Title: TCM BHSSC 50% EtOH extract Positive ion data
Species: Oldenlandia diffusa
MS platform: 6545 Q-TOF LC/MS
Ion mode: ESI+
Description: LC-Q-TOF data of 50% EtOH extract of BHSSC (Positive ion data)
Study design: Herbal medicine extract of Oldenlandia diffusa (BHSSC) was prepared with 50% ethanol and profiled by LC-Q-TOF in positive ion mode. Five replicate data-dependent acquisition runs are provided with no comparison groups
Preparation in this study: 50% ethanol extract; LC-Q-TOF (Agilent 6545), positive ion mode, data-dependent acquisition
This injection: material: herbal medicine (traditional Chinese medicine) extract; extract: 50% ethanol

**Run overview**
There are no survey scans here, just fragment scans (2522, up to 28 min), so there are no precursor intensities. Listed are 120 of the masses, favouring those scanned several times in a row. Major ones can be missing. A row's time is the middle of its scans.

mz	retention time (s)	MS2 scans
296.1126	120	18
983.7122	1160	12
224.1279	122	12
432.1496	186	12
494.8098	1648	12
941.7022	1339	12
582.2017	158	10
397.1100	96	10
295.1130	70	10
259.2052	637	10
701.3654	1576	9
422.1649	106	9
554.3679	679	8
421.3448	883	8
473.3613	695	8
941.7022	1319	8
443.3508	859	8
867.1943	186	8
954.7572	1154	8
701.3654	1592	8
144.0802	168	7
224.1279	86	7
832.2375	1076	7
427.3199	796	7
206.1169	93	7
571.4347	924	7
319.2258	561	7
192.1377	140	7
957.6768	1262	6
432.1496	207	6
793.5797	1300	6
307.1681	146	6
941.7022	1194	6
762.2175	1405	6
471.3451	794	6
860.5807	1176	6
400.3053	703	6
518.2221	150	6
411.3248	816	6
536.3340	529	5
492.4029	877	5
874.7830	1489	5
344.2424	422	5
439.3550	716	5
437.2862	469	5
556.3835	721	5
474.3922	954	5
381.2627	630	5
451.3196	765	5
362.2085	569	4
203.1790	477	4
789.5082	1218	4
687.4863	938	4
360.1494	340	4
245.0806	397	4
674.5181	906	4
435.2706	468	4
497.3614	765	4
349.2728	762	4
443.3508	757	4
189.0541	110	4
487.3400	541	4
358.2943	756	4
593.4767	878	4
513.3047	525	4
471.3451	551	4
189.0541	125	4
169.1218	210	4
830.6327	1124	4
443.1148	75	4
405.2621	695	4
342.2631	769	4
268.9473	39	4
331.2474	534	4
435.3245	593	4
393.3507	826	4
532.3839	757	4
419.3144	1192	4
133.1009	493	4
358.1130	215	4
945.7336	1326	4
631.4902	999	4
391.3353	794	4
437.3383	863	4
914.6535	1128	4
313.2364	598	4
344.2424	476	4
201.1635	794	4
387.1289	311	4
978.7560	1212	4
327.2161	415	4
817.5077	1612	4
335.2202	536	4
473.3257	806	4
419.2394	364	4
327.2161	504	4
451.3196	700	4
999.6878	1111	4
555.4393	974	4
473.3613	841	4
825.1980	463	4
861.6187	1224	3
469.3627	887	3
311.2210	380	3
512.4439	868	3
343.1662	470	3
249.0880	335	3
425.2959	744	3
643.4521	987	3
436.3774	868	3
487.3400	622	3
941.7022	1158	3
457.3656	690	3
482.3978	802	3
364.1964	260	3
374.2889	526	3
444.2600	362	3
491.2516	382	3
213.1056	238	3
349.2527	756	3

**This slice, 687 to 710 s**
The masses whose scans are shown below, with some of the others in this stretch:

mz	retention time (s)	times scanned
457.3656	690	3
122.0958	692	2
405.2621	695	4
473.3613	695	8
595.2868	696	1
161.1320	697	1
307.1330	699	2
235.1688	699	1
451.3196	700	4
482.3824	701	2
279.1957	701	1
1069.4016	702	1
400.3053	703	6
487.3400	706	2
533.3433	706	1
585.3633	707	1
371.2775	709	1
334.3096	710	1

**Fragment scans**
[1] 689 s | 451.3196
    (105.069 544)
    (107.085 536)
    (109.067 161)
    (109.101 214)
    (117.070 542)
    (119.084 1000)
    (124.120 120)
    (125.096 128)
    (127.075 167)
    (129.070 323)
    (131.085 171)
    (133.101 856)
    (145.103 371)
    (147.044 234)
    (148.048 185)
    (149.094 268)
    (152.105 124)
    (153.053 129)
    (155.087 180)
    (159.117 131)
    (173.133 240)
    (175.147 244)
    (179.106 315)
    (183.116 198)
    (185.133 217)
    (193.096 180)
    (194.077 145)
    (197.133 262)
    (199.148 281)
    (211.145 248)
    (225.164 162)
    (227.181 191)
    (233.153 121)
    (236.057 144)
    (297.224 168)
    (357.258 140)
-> Ion formula probably C23H48O6P+. Another ion of the same compound would help confirm this.
Peak assignments:
- 105.069: C8H9+
- 107.085: C8H11+
- 109.101: C8H13+
- 117.070: C9H9+
- 119.084: C9H11+
- 125.096: C8H13O+
- 127.075: C7H11O2+
- 129.070: C10H9+
- 131.085: C10H11+
- 147.044: C9H7O2+
- 153.053: C8H9O3+
- 159.117: C12H15+
- 173.133: C13H17+
- 175.147: C13H19+
- 179.106: C11H15O2+
- 183.116: C14H15+
- 185.133: C14H17+
- 197.133: C15H17+
- 199.148: C15H19+
- 211.145: C9H24O3P+
- 225.164: C17H21+
- 233.153: C15H21O2+

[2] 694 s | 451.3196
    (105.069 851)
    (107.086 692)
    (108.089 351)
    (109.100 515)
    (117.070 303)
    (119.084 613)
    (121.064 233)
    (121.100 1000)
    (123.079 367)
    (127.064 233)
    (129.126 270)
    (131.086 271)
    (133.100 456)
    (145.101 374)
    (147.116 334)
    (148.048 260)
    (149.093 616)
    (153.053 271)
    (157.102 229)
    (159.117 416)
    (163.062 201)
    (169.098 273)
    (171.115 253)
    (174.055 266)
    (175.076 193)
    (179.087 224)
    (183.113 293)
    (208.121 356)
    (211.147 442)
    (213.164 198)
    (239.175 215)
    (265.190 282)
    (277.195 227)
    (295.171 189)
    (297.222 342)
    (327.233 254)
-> Ion formula probably C30H43O3+. A better scan would help confirm this.
Peak assignments:
- 105.069: C8H9+
- 107.086: C8H11+
- 109.100: C8H13+
- 117.070: C9H9+
- 119.084: C9H11+
- 121.064: C8H9O+
- 123.079: C8H11O+
- 129.126: C8H17O+
- 131.086: C10H11+
- 145.101: C11H13+
- 147.116: C11H15+
- 153.053: C8H9O3+
- 157.102: C12H13+
- 159.117: C12H15+
- 171.115: C13H15+
- 175.076: C11H11O2+
- 211.147: C16H19+
- 213.164: C16H21+
- 277.195: C21H25+ (C9H18O3 lost)
- 295.171: C20H23O2+ (C10H20O lost)
- 297.222: C21H29O+ (C9H14O2 lost)
- 327.233: C22H31O2+ (C8H12O lost)

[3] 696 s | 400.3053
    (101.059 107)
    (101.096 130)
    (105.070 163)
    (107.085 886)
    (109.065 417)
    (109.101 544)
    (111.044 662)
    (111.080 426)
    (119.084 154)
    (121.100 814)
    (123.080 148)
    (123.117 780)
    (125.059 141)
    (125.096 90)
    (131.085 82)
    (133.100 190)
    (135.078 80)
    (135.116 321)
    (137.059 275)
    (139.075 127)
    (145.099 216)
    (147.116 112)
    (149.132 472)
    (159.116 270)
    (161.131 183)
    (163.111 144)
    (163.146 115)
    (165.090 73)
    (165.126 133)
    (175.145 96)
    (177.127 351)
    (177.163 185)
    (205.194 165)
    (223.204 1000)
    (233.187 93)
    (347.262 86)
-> C22H42NO5+; most likely C22H38O5 as [M+NH4]+. No structure assigned.
Peak assignments:
- 101.059: C5H9O2+
- 101.096: C6H13O+
- 105.070: C8H9+
- 107.085: C8H11+
- 109.065: C7H9O+
- 109.101: C8H13+
- 111.044: C6H7O2+
- 111.080: C7H11O+
- 119.084: C9H11+
- 123.080: C8H11O+
- 123.117: C9H15+
- 125.059: C7H9O2+
- 125.096: C8H13O+
- 131.085: C10H11+
- 135.116: C10H15+
- 137.059: C8H9O2+
- 139.075: C8H11O2+
- 145.099: C11H13+
- 147.116: C11H15+
- 149.132: C11H17+
- 159.116: C12H15+
- 161.131: C12H17+
- 163.111: C11H15O+
- 165.090: C10H13O2+
- 165.126: C11H17O+
- 177.127: C12H17O+
- 177.163: C13H21+
- 205.194: C15H25+ (C7H17NO5 lost)
- 223.204: C15H27O+ (C7H15NO4 lost)

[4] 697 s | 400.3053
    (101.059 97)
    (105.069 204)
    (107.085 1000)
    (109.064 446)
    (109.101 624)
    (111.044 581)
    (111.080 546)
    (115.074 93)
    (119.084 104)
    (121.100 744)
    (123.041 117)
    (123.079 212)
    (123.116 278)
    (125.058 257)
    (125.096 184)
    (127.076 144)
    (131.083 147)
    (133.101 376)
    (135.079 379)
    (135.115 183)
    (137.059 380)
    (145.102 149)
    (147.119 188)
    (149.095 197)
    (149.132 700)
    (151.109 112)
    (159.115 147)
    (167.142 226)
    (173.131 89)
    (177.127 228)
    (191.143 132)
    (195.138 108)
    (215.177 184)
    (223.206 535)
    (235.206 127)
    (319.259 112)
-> C22H42NO5+; most likely C22H38O5 as [M+NH4]+. No structure assigned.
Peak assignments:
- 101.059: C5H9O2+
- 105.069: C8H9+
- 107.085: C8H11+
- 109.064: C7H9O+
- 109.101: C8H13+
- 111.044: C6H7O2+
- 111.080: C7H11O+
- 115.074: C6H11O2+
- 119.084: C9H11+
- 123.079: C8H11O+
- 123.116: C9H15+
- 125.058: C7H9O2+
- 125.096: C8H13O+
- 135.079: C9H11O+
- 135.115: C10H15+
- 137.059: C8H9O2+
- 149.095: C10H13O+
- 149.132: C11H17+
- 159.115: C12H15+
- 167.142: C11H19O+
- 173.131: C13H17+
- 177.127: C12H17O+
- 191.143: C13H19O+
- 195.138: C12H19O2+
- 215.177: C16H23+
- 223.206: C15H27O+ (C7H15NO4 lost)
- 235.206: C16H27O+ (C6H15NO4 lost)

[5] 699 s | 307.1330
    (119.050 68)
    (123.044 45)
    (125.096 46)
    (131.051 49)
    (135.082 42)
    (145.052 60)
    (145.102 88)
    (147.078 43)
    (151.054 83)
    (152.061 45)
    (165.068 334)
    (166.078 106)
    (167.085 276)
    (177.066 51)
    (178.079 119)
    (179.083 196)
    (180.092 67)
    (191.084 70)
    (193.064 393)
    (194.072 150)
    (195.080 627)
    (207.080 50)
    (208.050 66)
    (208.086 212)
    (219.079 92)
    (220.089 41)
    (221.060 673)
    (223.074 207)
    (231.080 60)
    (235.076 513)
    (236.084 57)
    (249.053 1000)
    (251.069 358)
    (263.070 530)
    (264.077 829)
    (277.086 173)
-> Likely calcium adduct ion: CaC14H23N2O3+.

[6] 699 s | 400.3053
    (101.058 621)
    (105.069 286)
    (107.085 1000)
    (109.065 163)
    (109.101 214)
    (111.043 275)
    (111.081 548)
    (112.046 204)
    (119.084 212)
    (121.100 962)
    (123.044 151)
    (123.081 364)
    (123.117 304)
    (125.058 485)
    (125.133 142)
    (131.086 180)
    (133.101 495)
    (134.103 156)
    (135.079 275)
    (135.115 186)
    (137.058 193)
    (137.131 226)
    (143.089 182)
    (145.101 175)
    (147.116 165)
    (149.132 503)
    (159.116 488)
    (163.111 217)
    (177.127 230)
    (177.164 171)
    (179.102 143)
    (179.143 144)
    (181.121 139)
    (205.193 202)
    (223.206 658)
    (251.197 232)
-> C22H42NO5+; most likely C22H38O5 as [M+NH4]+. No structure assigned.
Peak assignments:
- 101.058: C5H9O2+
- 105.069: C8H9+
- 107.085: C8H11+
- 109.065: C7H9O+
- 109.101: C8H13+
- 111.043: C6H7O2+
- 111.081: C7H11O+
- 119.084: C9H11+
- 123.044: C7H7O2+
- 123.081: C8H11O+
- 123.117: C9H15+
- 125.058: C7H9O2+
- 125.133: C9H17+
- 131.086: C10H11+
- 135.079: C9H11O+
- 137.058: C8H9O2+
- 137.131: C10H17+
- 145.101: C11H13+
- 147.116: C11H15+
- 149.132: C11H17+
- 159.116: C12H15+
- 163.111: C11H15O+
- 177.127: C12H17O+
- 177.164: C13H21+
- 179.143: C12H19O+
- 181.121: C11H17O2+
- 205.193: C15H25+ (C7H17NO5 lost)
- 223.206: C15H27O+ (C7H15NO4 lost)

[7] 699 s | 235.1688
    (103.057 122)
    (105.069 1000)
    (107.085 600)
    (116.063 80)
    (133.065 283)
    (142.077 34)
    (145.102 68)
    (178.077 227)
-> C15H23O2+; most likely C15H22O2 as [M+H]+. No structure assigned.
Peak assignments:
- 105.069: C8H9+ (C7H14O2 lost)
- 107.085: C8H11+ (C7H12O2 lost)
- 133.065: C9H9O+ (C6H14O lost)
- 145.102: C11H13+ (C4H10O2 lost)

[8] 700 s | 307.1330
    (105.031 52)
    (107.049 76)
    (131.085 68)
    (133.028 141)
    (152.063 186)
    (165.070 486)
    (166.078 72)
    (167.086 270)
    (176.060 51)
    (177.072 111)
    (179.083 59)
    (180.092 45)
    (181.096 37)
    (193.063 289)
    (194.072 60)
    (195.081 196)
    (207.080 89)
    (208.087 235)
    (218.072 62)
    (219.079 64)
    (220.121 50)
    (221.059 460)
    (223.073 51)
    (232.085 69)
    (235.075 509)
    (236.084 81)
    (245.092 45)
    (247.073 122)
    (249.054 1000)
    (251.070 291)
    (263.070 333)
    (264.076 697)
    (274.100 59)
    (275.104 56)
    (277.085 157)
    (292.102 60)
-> Likely calcium adduct ion: CaC14H23N2O3+.

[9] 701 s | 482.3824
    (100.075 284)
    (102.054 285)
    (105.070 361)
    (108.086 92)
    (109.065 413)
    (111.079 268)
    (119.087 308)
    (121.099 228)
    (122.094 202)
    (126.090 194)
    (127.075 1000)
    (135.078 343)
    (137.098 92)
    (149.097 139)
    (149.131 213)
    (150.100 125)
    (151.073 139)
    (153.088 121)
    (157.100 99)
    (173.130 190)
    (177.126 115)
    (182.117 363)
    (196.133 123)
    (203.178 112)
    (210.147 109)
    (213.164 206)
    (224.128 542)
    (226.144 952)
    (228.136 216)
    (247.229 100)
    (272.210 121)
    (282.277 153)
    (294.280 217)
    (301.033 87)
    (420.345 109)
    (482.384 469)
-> Small ions: 105.070 C8H9+, 102.054 C4H8NO2+. No formula scored well. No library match.

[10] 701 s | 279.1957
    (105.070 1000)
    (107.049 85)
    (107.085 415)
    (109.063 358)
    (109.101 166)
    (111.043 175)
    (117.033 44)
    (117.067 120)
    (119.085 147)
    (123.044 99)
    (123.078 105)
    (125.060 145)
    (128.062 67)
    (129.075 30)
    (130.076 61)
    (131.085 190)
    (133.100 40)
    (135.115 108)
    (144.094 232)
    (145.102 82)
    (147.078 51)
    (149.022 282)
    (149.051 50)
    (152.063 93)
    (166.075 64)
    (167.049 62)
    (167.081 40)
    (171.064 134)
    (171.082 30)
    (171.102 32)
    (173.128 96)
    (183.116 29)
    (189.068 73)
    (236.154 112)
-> C17H27O3+; most likely C17H26O3 as [M+H]+. No structure assigned.
Peak assignments:
- 105.070: C8H9+ (C9H18O3 lost)
- 107.049: C7H7O+ (C10H20O2 lost)
- 107.085: C8H11+ (C9H16O3 lost)
- 109.063: C7H9O+ (C10H18O2 lost)
- 109.101: C8H13+ (C9H14O3 lost)
- 111.043: C6H7O2+ (C11H20O lost)
- 117.033: C8H5O+
- 119.085: C9H11+ (C8H16O3 lost)
- 123.044: C7H7O2+ (C10H20O lost)
- 125.060: C7H9O2+ (C10H18O lost)
- 131.085: C10H11+ (C7H16O3 lost)
- 135.115: C10H15+ (C7H12O3 lost)
- 145.102: C11H13+ (C6H14O3 lost)

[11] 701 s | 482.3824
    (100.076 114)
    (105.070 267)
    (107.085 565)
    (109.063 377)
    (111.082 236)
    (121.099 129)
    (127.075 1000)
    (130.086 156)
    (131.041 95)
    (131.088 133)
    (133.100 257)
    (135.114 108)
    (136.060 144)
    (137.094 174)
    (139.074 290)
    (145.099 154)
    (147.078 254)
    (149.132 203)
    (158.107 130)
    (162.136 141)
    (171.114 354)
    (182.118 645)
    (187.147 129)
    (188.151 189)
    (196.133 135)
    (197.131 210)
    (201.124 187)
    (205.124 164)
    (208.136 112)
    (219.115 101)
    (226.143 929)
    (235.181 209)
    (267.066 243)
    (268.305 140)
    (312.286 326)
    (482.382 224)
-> Small ions: 149.132 C11H17+, 107.085 C8H11+, 105.070 C8H9+. No formula scored well. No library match.

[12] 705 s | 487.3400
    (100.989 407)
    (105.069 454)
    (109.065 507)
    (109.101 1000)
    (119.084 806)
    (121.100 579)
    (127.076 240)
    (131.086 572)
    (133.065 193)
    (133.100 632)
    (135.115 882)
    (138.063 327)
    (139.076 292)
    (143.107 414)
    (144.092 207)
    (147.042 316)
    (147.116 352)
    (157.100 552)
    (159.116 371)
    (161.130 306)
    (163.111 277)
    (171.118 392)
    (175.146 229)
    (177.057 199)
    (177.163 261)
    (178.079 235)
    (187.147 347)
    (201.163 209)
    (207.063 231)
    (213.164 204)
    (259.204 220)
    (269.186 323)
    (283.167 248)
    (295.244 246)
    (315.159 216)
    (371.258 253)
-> Ion formula probably C30H47O5+.
Peak assignments:
- 105.069: C8H9+
- 109.065: C7H9O+
- 109.101: C8H13+
- 119.084: C9H11+
- 127.076: C7H11O2+
- 131.086: C10H11+
- 133.065: C9H9O+
- 135.115: C10H15+
- 139.076: C8H11O2+
- 143.107: C8H15O2+
- 147.116: C11H15+
- 157.100: C12H13+
- 159.116: C12H15+
- 163.111: C11H15O+
- 177.163: C13H21+
- 187.147: C14H19+
- 201.163: C15H21+
- 207.063: C11H11O4+
- 213.164: C16H21+
- 259.204: C18H27O+
- 283.167: C19H23O2+
- 295.244: C22H31+ (C8H16O5 lost)
- 315.159: C19H23O4+ (C11H24O lost)
- 371.258: C24H35O3+ (C6H12O2 lost)

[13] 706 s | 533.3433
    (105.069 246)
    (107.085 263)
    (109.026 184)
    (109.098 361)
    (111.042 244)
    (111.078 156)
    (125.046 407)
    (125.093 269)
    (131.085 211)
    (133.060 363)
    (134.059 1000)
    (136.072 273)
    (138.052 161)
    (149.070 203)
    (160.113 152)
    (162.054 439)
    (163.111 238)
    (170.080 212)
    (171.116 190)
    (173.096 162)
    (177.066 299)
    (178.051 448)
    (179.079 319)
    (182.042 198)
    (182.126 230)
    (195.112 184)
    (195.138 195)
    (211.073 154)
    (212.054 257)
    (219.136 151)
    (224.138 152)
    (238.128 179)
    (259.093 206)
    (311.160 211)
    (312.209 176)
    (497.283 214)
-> Small ions: 171.116 C13H15+, 131.085 C10H11+, 107.085 C8H11+, 105.069 C8H9+. No formula scored well. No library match.

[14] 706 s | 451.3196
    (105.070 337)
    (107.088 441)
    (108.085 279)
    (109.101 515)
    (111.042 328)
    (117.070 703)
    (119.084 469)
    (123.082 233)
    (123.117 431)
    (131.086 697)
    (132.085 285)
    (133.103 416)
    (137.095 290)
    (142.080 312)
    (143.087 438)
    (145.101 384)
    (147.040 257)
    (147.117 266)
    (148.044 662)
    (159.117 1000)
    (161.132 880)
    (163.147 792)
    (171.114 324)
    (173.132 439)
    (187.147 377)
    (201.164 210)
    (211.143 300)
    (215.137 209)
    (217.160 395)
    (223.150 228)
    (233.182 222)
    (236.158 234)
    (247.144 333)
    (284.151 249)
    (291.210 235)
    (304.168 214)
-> Ion formula probably C30H43O3+.
Peak assignments:
- 105.070: C8H9+
- 109.101: C8H13+
- 117.070: C9H9+
- 119.084: C9H11+
- 123.117: C9H15+
- 131.086: C10H11+
- 137.095: C9H13O+
- 145.101: C11H13+
- 147.117: C11H15+
- 159.117: C12H15+
- 161.132: C12H17+
- 163.147: C12H19+
- 173.132: C13H17+
- 187.147: C14H19+
- 201.164: C15H21+
- 217.160: C15H21O+
- 291.210: C22H27+ (C8H16O3 lost)

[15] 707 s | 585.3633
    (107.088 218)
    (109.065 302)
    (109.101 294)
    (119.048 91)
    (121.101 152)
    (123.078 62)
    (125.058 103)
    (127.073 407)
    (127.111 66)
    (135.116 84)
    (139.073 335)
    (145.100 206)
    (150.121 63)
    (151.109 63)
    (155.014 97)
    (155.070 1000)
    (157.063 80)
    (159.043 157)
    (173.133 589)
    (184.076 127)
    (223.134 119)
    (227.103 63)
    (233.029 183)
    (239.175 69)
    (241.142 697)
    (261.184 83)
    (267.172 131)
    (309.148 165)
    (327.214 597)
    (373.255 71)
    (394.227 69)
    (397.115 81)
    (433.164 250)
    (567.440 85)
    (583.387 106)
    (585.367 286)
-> Ion formula probably C31H53O10+.
Peak assignments:
- 109.065: C7H9O+
- 109.101: C8H13+
- 119.048: C8H7O+
- 127.111: C8H15O+
- 135.116: C10H15+
- 145.100: C11H13+
- 155.070: C8H11O3+
- 157.063: C11H9O+
- 159.043: C10H7O2+
- 173.133: C13H17+
- 233.029: C8H9O8+
- 241.142: C13H21O4+
- 261.184: C17H25O2+
- 267.172: C19H23O+
- 309.148: C20H21O3+
- 327.214: C18H31O5+
- 373.255: C20H37O6+
- 585.367: C31H53O10+ (precursor)
Structure candidates for C31H52O10 [M+H]+, most likely first:
- 0.15 CCCOC(C)OC(=O)C1CCCCC1C(=O)OCCCCCOC(=O)C1CCCCC1C(=O)OC(C)OCCC
- 0.03 Lyngbouilloside, CCC=CC=CCCC1(C)CC(O)C(C)CCC2CC(OC3OC(C)C(OC)C(O)C3OC)CC(O)(CC(=O)O1)O2
- 0.82 not listed

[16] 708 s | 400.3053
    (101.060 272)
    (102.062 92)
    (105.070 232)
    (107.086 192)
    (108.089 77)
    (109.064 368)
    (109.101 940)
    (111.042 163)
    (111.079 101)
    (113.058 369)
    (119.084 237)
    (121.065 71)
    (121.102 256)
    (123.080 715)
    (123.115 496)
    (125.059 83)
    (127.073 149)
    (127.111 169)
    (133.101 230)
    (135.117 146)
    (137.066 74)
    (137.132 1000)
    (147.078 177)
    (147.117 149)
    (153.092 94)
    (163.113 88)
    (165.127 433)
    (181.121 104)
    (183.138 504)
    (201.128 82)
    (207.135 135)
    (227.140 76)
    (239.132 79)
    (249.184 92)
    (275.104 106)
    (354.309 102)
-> C22H42NO5+; most likely C22H38O5 as [M+NH4]+. No structure assigned.
Peak assignments:
- 101.060: C5H9O2+
- 105.070: C8H9+
- 107.086: C8H11+
- 109.064: C7H9O+
- 109.101: C8H13+
- 111.042: C6H7O2+
- 111.079: C7H11O+
- 113.058: C6H9O2+
- 119.084: C9H11+
- 121.065: C8H9O+
- 123.080: C8H11O+
- 123.115: C9H15+
- 125.059: C7H9O2+
- 127.111: C8H15O+
- 135.117: C10H15+
- 137.132: C10H17+
- 147.117: C11H15+
- 153.092: C9H13O2+
- 163.113: C11H15O+
- 165.127: C11H17O+
- 181.121: C11H17O2+
- 183.138: C11H19O2+
- 201.128: C14H17O+
Structure candidates for C22H38O5 [M+NH4]+, most likely first:
- 0.07 C=CC1OC(=O)C(C)C(O)C(C)C(C)C(C)CC(C)C(=O)C(C)C(O)C1C
- 0.05 CCCC1OC(=O)C(C)=CC(C)C(O)C(C)CC(C)C(=O)C(C)C(O)C1C
- 0.88 not listed

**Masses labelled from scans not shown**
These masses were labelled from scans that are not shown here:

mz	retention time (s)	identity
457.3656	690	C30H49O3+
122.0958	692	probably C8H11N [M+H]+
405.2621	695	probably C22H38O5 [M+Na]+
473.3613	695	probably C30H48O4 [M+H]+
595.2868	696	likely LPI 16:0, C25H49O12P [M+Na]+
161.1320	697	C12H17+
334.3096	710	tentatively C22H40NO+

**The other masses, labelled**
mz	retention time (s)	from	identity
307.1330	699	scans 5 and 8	probably a calcium adduct ion
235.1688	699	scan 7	probably C15H22O2 [M+H]+
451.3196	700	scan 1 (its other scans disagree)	tentatively C23H48O6P+
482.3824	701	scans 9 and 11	unassigned
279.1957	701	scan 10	probably C17H26O3 [M+H]+
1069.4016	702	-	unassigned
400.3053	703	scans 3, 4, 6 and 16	probably C22H38O5 [M+NH4]+
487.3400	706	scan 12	tentatively C30H47O5+
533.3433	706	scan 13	unassigned
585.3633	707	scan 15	tentatively C31H53O10+
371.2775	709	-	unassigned